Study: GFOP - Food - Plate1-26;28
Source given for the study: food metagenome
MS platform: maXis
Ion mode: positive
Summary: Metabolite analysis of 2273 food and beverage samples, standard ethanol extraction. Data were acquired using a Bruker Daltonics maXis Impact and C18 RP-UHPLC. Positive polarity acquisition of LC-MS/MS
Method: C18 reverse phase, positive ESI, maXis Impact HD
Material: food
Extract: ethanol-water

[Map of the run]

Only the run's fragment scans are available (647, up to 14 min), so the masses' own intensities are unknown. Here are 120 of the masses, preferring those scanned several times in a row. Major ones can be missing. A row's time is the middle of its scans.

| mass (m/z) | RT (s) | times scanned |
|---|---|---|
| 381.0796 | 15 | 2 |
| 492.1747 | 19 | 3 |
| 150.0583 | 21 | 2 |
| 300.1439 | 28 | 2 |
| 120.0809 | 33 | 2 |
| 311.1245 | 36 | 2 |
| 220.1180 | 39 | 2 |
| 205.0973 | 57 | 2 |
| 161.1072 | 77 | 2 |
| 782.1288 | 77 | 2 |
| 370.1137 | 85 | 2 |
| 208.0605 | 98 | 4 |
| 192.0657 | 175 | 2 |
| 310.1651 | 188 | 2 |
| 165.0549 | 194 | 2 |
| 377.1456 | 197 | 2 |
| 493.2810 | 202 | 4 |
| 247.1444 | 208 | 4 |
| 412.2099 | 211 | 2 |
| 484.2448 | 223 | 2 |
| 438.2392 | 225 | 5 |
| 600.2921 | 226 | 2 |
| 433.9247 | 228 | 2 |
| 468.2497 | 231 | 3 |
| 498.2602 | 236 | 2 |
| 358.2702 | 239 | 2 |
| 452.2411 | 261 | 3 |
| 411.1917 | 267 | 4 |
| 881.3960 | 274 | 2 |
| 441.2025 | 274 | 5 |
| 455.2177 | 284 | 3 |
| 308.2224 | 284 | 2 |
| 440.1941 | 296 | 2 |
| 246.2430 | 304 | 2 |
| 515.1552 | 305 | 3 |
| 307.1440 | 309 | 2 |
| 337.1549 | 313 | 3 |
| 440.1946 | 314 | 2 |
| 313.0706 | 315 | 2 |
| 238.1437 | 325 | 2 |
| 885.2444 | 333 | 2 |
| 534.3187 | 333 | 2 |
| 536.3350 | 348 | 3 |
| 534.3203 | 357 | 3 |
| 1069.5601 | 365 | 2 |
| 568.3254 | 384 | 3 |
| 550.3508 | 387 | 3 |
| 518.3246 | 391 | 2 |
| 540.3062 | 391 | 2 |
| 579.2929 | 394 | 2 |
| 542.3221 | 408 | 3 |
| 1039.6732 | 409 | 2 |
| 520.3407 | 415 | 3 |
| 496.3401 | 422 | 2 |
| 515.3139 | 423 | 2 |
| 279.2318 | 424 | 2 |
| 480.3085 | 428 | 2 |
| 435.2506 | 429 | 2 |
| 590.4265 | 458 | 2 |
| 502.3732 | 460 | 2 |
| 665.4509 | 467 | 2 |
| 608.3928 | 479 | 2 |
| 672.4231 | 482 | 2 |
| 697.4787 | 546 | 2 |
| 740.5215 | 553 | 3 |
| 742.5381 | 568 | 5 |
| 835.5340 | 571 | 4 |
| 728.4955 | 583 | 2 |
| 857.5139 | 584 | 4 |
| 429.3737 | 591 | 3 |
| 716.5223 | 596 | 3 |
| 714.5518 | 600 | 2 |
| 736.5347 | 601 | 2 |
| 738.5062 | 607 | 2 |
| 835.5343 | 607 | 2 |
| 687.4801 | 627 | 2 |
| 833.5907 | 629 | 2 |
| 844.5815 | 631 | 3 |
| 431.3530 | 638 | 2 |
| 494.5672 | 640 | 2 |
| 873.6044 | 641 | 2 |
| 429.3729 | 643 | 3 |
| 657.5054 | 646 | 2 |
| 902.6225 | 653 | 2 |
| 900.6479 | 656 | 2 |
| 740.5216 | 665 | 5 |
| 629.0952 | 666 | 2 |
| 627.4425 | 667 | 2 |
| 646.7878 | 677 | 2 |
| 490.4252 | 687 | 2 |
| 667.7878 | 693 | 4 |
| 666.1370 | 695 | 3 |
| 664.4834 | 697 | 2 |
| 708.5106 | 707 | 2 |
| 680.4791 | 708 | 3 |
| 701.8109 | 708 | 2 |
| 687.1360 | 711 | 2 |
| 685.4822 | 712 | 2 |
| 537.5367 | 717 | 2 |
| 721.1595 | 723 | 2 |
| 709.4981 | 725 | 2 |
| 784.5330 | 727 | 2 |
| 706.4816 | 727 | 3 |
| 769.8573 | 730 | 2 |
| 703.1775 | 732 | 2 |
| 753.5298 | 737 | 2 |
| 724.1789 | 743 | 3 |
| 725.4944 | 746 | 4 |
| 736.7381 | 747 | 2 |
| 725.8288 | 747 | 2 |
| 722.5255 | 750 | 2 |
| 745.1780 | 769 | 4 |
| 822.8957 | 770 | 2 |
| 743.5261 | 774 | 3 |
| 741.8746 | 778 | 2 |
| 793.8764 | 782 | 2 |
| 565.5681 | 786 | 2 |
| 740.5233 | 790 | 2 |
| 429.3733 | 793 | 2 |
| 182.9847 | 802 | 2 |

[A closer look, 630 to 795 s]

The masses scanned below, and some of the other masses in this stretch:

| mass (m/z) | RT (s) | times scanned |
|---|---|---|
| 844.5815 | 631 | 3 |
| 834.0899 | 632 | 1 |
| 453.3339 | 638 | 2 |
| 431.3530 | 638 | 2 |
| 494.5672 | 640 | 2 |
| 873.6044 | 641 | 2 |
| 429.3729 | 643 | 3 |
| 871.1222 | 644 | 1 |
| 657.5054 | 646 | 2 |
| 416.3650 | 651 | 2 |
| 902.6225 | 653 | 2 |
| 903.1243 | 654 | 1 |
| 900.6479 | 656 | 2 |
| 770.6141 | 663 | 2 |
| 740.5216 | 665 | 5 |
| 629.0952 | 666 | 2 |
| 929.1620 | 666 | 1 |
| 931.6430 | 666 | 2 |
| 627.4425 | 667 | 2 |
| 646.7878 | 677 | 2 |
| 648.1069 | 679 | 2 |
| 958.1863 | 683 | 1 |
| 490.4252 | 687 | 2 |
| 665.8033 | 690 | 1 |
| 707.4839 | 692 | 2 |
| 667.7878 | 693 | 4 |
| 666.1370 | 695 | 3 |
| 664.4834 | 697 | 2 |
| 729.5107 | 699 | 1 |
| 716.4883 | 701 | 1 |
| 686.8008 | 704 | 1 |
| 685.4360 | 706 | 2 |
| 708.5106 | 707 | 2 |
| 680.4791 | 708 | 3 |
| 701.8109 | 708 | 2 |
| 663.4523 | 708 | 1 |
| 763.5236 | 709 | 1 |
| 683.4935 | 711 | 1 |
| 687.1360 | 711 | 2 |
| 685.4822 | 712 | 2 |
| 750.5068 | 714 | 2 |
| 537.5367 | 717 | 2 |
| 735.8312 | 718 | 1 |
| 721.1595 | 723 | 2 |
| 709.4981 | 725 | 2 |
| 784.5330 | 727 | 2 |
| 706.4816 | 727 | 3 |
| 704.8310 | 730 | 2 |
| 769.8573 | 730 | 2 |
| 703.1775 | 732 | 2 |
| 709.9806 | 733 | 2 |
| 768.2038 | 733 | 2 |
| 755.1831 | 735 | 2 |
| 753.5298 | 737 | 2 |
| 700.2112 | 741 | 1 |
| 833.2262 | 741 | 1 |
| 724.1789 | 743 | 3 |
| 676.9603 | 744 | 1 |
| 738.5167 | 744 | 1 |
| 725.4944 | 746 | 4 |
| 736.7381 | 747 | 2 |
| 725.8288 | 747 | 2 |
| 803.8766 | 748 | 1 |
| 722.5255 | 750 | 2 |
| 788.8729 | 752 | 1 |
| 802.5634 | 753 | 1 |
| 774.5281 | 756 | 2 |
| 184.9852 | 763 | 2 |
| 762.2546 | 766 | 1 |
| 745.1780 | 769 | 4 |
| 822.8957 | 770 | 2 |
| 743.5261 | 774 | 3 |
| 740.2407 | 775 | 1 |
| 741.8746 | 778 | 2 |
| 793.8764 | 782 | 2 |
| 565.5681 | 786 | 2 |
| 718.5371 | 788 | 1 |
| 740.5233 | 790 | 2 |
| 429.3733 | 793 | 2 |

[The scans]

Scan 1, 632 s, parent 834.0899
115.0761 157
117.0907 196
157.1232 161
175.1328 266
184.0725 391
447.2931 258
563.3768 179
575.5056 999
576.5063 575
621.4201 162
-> Low-mass fragments fit 117.0907 C6H13O2+.

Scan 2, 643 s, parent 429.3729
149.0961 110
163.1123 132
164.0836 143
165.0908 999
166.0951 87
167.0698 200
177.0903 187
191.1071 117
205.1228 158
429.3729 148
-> Tentative composition C29H49O2+. (p = 0.58).
Peak formulas, by exact mass:
- 429.3729 = precursor
- 205.1228 = C13H17O2+
- 191.1071 = C12H15O2+
- 177.0903 = C11H13O2+
- 165.0908 = C10H13O2+
- 164.0836 = C10H12O2+•
- 163.1123 = C11H15O+
- 149.0961 = C10H13O+

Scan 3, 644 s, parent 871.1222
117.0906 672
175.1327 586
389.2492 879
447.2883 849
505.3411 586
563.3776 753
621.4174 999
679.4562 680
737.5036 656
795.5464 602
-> No annotation.

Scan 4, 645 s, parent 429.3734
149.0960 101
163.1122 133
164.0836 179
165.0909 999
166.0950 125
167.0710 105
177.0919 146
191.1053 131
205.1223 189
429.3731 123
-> C29H49O2+; most likely C29H48O2 as [M+H]+. No structure assigned. (p = 0.73). Likely class: Prenol lipids.
Peak formulas, by exact mass:
- 429.3731 = precursor
- 205.1223 = C13H17O2+
- 177.0919 = C11H13O2+
- 165.0909 = C10H13O2+
- 164.0836 = C10H12O2+•
- 163.1122 = C11H15O+
- 149.0960 = C10H13O+

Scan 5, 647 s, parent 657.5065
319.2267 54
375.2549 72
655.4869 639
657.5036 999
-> Composition C39H70NaO6+; not identified further. This scan alone may not settle the call.

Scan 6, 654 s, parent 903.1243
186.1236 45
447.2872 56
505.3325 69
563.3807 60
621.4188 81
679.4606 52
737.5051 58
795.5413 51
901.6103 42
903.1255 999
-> Unassigned.

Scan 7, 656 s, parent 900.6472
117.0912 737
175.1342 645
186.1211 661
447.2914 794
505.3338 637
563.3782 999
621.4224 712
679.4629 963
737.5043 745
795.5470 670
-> Low-mass fragments fit 117.0912 C6H13O2+.

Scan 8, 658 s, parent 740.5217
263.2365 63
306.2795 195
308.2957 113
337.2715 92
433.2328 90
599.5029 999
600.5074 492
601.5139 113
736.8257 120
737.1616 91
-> Fragments are those of a phosphatidylethanolamine. Mass fits PE 36:4, C41H74NO8P, as [M+H]+.
Peak formulas, by exact mass:
- 599.5029 = C39H67O4+
- 308.2957 = C20H38NO+
- 306.2795 = C20H36NO+
- 263.2365 = C18H31O+

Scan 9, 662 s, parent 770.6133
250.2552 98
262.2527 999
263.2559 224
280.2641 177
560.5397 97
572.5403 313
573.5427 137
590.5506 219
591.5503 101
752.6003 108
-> [M+H]+ of HexCer 38:2;O3, C44H83NO9. (p = 0.99).
Peak formulas, by exact mass:
- 591.5503 = C42H71O+
- 590.5506 = C38H72NO3+
- 572.5403 = C38H70NO2+
- 560.5397 = C37H70NO2+
- 280.2641 = C18H34NO+
- 262.2527 = C18H32N+

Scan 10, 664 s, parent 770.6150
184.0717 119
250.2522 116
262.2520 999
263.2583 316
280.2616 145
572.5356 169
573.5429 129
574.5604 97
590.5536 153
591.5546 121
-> Composition C44H84NO9+; not identified further. This scan alone may not settle the call.

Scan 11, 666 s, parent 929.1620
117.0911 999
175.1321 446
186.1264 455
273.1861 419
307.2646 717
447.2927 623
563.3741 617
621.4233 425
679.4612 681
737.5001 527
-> Low-mass fragments fit 117.0911 C6H13O2+.

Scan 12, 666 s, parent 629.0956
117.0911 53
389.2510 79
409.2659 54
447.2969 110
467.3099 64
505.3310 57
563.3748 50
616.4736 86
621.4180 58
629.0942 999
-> Low-mass fragments fit 117.0911 C6H13O2+.

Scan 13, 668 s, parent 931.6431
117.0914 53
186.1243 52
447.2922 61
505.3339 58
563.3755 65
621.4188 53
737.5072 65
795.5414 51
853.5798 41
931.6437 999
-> Low-mass fragments fit 117.0914 C6H13O2+.

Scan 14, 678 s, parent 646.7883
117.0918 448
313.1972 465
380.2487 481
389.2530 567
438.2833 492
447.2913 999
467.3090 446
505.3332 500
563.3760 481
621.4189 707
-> Not annotated.

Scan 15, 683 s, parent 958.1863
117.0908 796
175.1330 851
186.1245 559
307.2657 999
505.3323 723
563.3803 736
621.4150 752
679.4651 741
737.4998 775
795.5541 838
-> Low-mass fragments fit 117.0908 C6H13O2+.

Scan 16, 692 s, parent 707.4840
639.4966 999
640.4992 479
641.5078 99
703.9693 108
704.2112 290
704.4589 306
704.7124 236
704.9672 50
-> Formula candidates: C46H68NaO2S+ 0.09.

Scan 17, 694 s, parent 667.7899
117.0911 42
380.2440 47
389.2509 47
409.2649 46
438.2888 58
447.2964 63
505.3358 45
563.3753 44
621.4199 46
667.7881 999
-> Low-mass fragments fit 117.0911 C6H13O2+.

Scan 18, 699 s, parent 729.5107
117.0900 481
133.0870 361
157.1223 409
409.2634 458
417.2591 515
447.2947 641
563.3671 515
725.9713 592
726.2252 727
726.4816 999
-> Low-mass fragments fit 157.1223 C9H17O2+.

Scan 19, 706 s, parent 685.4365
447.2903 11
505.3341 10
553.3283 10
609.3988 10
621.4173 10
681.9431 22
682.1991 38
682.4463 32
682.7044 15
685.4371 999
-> Tentative composition C42H63NaO4P+. This ion alone may not settle the call.

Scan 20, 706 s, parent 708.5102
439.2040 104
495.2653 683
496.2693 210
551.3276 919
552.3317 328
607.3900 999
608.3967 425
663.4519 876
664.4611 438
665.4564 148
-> Formula candidates: C46H66N3O3+ 0.19. Losses from the precursor: C2H7N to 663.4519.

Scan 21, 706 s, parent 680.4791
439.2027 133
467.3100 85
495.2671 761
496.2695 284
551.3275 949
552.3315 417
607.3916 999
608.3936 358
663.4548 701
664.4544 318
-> Likely Tris(2,4-di-tert-butylphenyl)phosphate, CC(C)(C)c1ccc(OP(=O)(Oc2ccc(C(C)(C)C)cc2C(C)(C)C)Oc2ccc(C(C)(C)C)cc2C(C)(C)C)c(C(C)(C)C)c1 (C42H63O4P, [M+NH4]+). (p = 0.74). Likely class: Organic phosphoric acids and derivatives.
Candidates for C42H63O4P [M+NH4]+, with the chance of each:
- 0.74 Tris(2,4-di-tert-butylphenyl)phosphate, CC(C)(C)c1ccc(OP(=O)(Oc2ccc(C(C)(C)C)cc2C(C)(C)C)Oc2ccc(C(C)(C)C)cc2C(C)(C)C)c(C(C)(C)C)c1
- 0.26 other
Peak formulas, by exact mass:
- 663.4548 = C42H64O4P+ loss of NH3
- 607.3916 = C38H56O4P+ loss of C4H11N
- 551.3275 = C34H48O4P+
- 495.2671 = C30H40O4P+
- 439.2027 = C26H32O4P+

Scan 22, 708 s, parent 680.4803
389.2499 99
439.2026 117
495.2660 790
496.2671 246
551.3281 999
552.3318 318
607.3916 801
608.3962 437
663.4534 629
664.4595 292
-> Likely Tris(2,4-di-tert-butylphenyl)phosphate, CC(C)(C)c1ccc(OP(=O)(Oc2ccc(C(C)(C)C)cc2C(C)(C)C)Oc2ccc(C(C)(C)C)cc2C(C)(C)C)c(C(C)(C)C)c1 (C42H63O4P, [M+NH4]+). (p = 0.82). Likely class: Organic phosphoric acids and derivatives.
Candidates for C42H63O4P [M+NH4]+, with the chance of each:
- 0.82 Tris(2,4-di-tert-butylphenyl)phosphate, CC(C)(C)c1ccc(OP(=O)(Oc2ccc(C(C)(C)C)cc2C(C)(C)C)Oc2ccc(C(C)(C)C)cc2C(C)(C)C)c(C(C)(C)C)c1
- 0.18 other
Peak formulas, by exact mass:
- 663.4534 = C42H64O4P+ loss of NH3
- 607.3916 = C38H56O4P+ loss of C4H11N
- 551.3281 = C34H48O4P+
- 495.2660 = C30H40O4P+
- 439.2026 = C26H32O4P+

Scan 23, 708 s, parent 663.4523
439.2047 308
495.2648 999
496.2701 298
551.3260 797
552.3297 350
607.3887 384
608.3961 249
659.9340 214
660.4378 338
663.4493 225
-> Elutes with scan 21, and together they fit one molecule, C42H63O4P, as [M+NH4]+ there and [M+H]+ here. Likely Tris(2,4-di-tert-butylphenyl)phosphate, CC(C)(C)c1ccc(OP(=O)(Oc2ccc(C(C)(C)C)cc2C(C)(C)C)Oc2ccc(C(C)(C)C)cc2C(C)(C)C)c(C(C)(C)C)c1 (C42H63O4P, [M+H]+).

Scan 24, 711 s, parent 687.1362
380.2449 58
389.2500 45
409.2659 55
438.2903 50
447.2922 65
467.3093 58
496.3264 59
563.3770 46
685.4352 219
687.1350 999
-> Unassigned.

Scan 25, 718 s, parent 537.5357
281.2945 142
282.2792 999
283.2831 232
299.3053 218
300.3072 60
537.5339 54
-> Tentatively N-[2-(hexadecanoylamino)ethyl]hexadecanamide, CCCCCCCCCCCCCCCC(=O)NCCNC(=O)CCCCCCCCCCCCCCC or a related isomer (C34H68N2O2, [M+H]+). (p = 0.68). Likely class: Fatty Acyls.
Peak formulas, by exact mass:
- 537.5339 = precursor
- 299.3053 = C18H39N2O+
- 282.2792 = C18H36NO+
- 281.2945 = C18H37N2+

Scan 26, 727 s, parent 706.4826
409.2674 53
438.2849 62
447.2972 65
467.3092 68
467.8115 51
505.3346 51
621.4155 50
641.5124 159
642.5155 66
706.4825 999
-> No confident match or formula.

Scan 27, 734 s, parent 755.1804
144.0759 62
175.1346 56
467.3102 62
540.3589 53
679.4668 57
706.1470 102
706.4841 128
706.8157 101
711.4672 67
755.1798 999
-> No confident match or formula.

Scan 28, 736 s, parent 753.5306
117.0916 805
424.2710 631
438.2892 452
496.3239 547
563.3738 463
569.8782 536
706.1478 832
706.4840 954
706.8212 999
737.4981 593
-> Tentative composition C41H77NaO8P+. The selected precursor is its M+2 isotope peak.

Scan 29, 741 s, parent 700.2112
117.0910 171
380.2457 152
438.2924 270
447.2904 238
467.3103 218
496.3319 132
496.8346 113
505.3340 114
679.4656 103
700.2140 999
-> Low-mass fragments fit 117.0910 C6H13O2+.

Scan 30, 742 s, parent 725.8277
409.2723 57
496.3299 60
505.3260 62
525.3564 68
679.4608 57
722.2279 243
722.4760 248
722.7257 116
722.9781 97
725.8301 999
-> Not annotated.

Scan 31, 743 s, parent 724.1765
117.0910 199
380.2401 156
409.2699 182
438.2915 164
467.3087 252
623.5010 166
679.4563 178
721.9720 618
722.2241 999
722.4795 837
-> Low-mass fragments fit 117.0910 C6H13O2+.

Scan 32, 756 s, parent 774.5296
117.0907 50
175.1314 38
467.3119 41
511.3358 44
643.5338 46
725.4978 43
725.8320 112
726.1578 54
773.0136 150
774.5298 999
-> Low-mass fragments fit 117.0907 C6H13O2+.

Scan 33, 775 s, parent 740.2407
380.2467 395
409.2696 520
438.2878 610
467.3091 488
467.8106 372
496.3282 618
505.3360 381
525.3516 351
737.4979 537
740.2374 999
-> No annotation.

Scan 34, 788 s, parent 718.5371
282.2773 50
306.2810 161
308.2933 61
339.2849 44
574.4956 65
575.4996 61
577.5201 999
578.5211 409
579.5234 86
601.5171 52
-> phosphatidylethanolamine; PE 34:1; C39H76NO8P; [M+H]+. Sum composition; the individual chains are not resolved.
Peak formulas, by exact mass:
- 577.5201 = C37H69O4+
- 574.4956 = C33H69NO4P+

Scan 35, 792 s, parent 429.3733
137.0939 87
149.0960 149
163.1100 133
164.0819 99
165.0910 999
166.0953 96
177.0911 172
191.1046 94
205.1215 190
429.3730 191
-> Composition C29H49O2+; not identified further. (p = 0.98). Likely class: Prenol lipids.
Candidates for C29H48O2 [M+H]+, with the chance of each:
- 0.26 Cc1c(C)c2c(c(C)c1O)CCC(C)(C=CCC(C)CCCC(C)CCCC(C)C)O2
- 0.74 other
Peak formulas, by exact mass:
- 429.3730 = precursor
- 205.1215 = C13H17O2+
- 177.0911 = C11H13O2+
- 165.0910 = C10H13O2+
- 149.0960 = C10H13O+

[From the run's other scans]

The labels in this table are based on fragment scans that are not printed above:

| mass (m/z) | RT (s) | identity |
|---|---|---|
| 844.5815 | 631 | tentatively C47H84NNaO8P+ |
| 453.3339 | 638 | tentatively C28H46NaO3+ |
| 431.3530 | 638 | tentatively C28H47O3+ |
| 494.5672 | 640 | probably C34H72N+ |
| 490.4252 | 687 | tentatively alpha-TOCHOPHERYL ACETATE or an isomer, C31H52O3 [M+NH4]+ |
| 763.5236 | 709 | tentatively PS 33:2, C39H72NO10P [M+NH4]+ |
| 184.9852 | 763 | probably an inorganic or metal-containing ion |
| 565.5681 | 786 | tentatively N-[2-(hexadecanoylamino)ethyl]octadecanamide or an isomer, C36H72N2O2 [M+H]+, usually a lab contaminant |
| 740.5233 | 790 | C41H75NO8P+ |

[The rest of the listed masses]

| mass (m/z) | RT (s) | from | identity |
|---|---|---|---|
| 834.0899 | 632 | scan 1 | unassigned |
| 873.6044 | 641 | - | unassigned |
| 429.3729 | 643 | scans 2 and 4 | probably C29H48O2 [M+H]+ |
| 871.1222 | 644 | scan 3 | unassigned |
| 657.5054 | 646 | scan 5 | probably C39H70NaO6+ |
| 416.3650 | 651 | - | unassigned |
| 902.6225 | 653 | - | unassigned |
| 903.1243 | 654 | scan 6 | unassigned |
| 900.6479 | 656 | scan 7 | unassigned |
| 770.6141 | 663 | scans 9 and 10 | HexCer 38:2;O3, C44H83NO9 [M+H]+ |
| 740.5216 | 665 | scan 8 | PE 36:4, C41H74NO8P [M+H]+ |
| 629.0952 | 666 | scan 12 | unassigned |
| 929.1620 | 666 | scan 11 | unassigned |
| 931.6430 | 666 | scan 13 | unassigned |
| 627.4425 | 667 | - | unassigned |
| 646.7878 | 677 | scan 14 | unassigned |
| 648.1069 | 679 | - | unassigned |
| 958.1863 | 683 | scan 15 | unassigned |
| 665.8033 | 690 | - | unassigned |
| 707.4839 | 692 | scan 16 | unassigned |
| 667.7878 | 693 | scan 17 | unassigned |
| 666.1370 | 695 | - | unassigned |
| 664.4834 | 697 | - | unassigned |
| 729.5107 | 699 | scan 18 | unassigned |
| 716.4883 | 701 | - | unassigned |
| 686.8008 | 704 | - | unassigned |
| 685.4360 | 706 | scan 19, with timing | probably [M+Na]+ of the molecule that gives 663.4523 (likely Tris(2,4-di-tert-butylphenyl)phosphate), usually a lab contaminant |
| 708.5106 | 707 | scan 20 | unassigned |
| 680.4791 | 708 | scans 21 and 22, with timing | probably [M+NH4]+ of the molecule that gives 663.4523 (likely Tris(2,4-di-tert-butylphenyl)phosphate), usually a lab contaminant |
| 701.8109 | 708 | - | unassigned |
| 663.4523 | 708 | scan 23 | likely Tris(2,4-di-tert-butylphenyl)phosphate, C42H63O4P [M+H]+, usually a lab contaminant |
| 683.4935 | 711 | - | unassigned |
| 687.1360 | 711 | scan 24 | unassigned |
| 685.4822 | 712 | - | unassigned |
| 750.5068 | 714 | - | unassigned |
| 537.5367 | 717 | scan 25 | tentatively N-[2-(hexadecanoylamino)ethyl]hexadecanamide or an isomer, C34H68N2O2 [M+H]+, usually a lab contaminant |
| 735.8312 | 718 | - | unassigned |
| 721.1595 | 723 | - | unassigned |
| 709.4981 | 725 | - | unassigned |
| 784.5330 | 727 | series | likely a PEG-type polymer or detergent, one of a series with steps of C2H4O |
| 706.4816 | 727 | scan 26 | unassigned |
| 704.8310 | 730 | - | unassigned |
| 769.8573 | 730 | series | likely a PEG-type polymer or detergent, one of a series with steps of C2H4O |
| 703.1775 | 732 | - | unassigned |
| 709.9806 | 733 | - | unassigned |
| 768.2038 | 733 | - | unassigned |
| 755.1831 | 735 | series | likely a PEG-type polymer or detergent, one of a series with steps of C2H4O |
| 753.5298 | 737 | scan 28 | perhaps an isotope peak of C41H77NaO8P+ |
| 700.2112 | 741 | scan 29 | unassigned |
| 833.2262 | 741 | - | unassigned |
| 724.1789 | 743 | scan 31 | unassigned |
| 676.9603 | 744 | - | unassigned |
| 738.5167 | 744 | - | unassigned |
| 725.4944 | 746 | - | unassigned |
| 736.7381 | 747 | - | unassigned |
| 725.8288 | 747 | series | likely a PEG-type polymer or detergent, one of a series with steps of C2H4O |
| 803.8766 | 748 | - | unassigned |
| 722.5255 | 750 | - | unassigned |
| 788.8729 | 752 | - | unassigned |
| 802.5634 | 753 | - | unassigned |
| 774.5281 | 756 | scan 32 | unassigned |
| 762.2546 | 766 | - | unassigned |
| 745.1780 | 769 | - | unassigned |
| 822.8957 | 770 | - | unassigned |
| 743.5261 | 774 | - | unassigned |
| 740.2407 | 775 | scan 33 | unassigned |
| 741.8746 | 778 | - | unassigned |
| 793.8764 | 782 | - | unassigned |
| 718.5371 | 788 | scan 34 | PE 34:1, C39H76NO8P [M+H]+ |
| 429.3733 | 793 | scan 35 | C29H49O2+ |

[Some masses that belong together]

- At 708 s, 3 masses probably come from one molecule, likely Tris(2,4-di-tert-butylphenyl)phosphate (C42H63O4P), usually a lab contaminant: 663.4523 [M+H]+, 685.4360 [M+Na]+ and 680.4791 [M+NH4]+.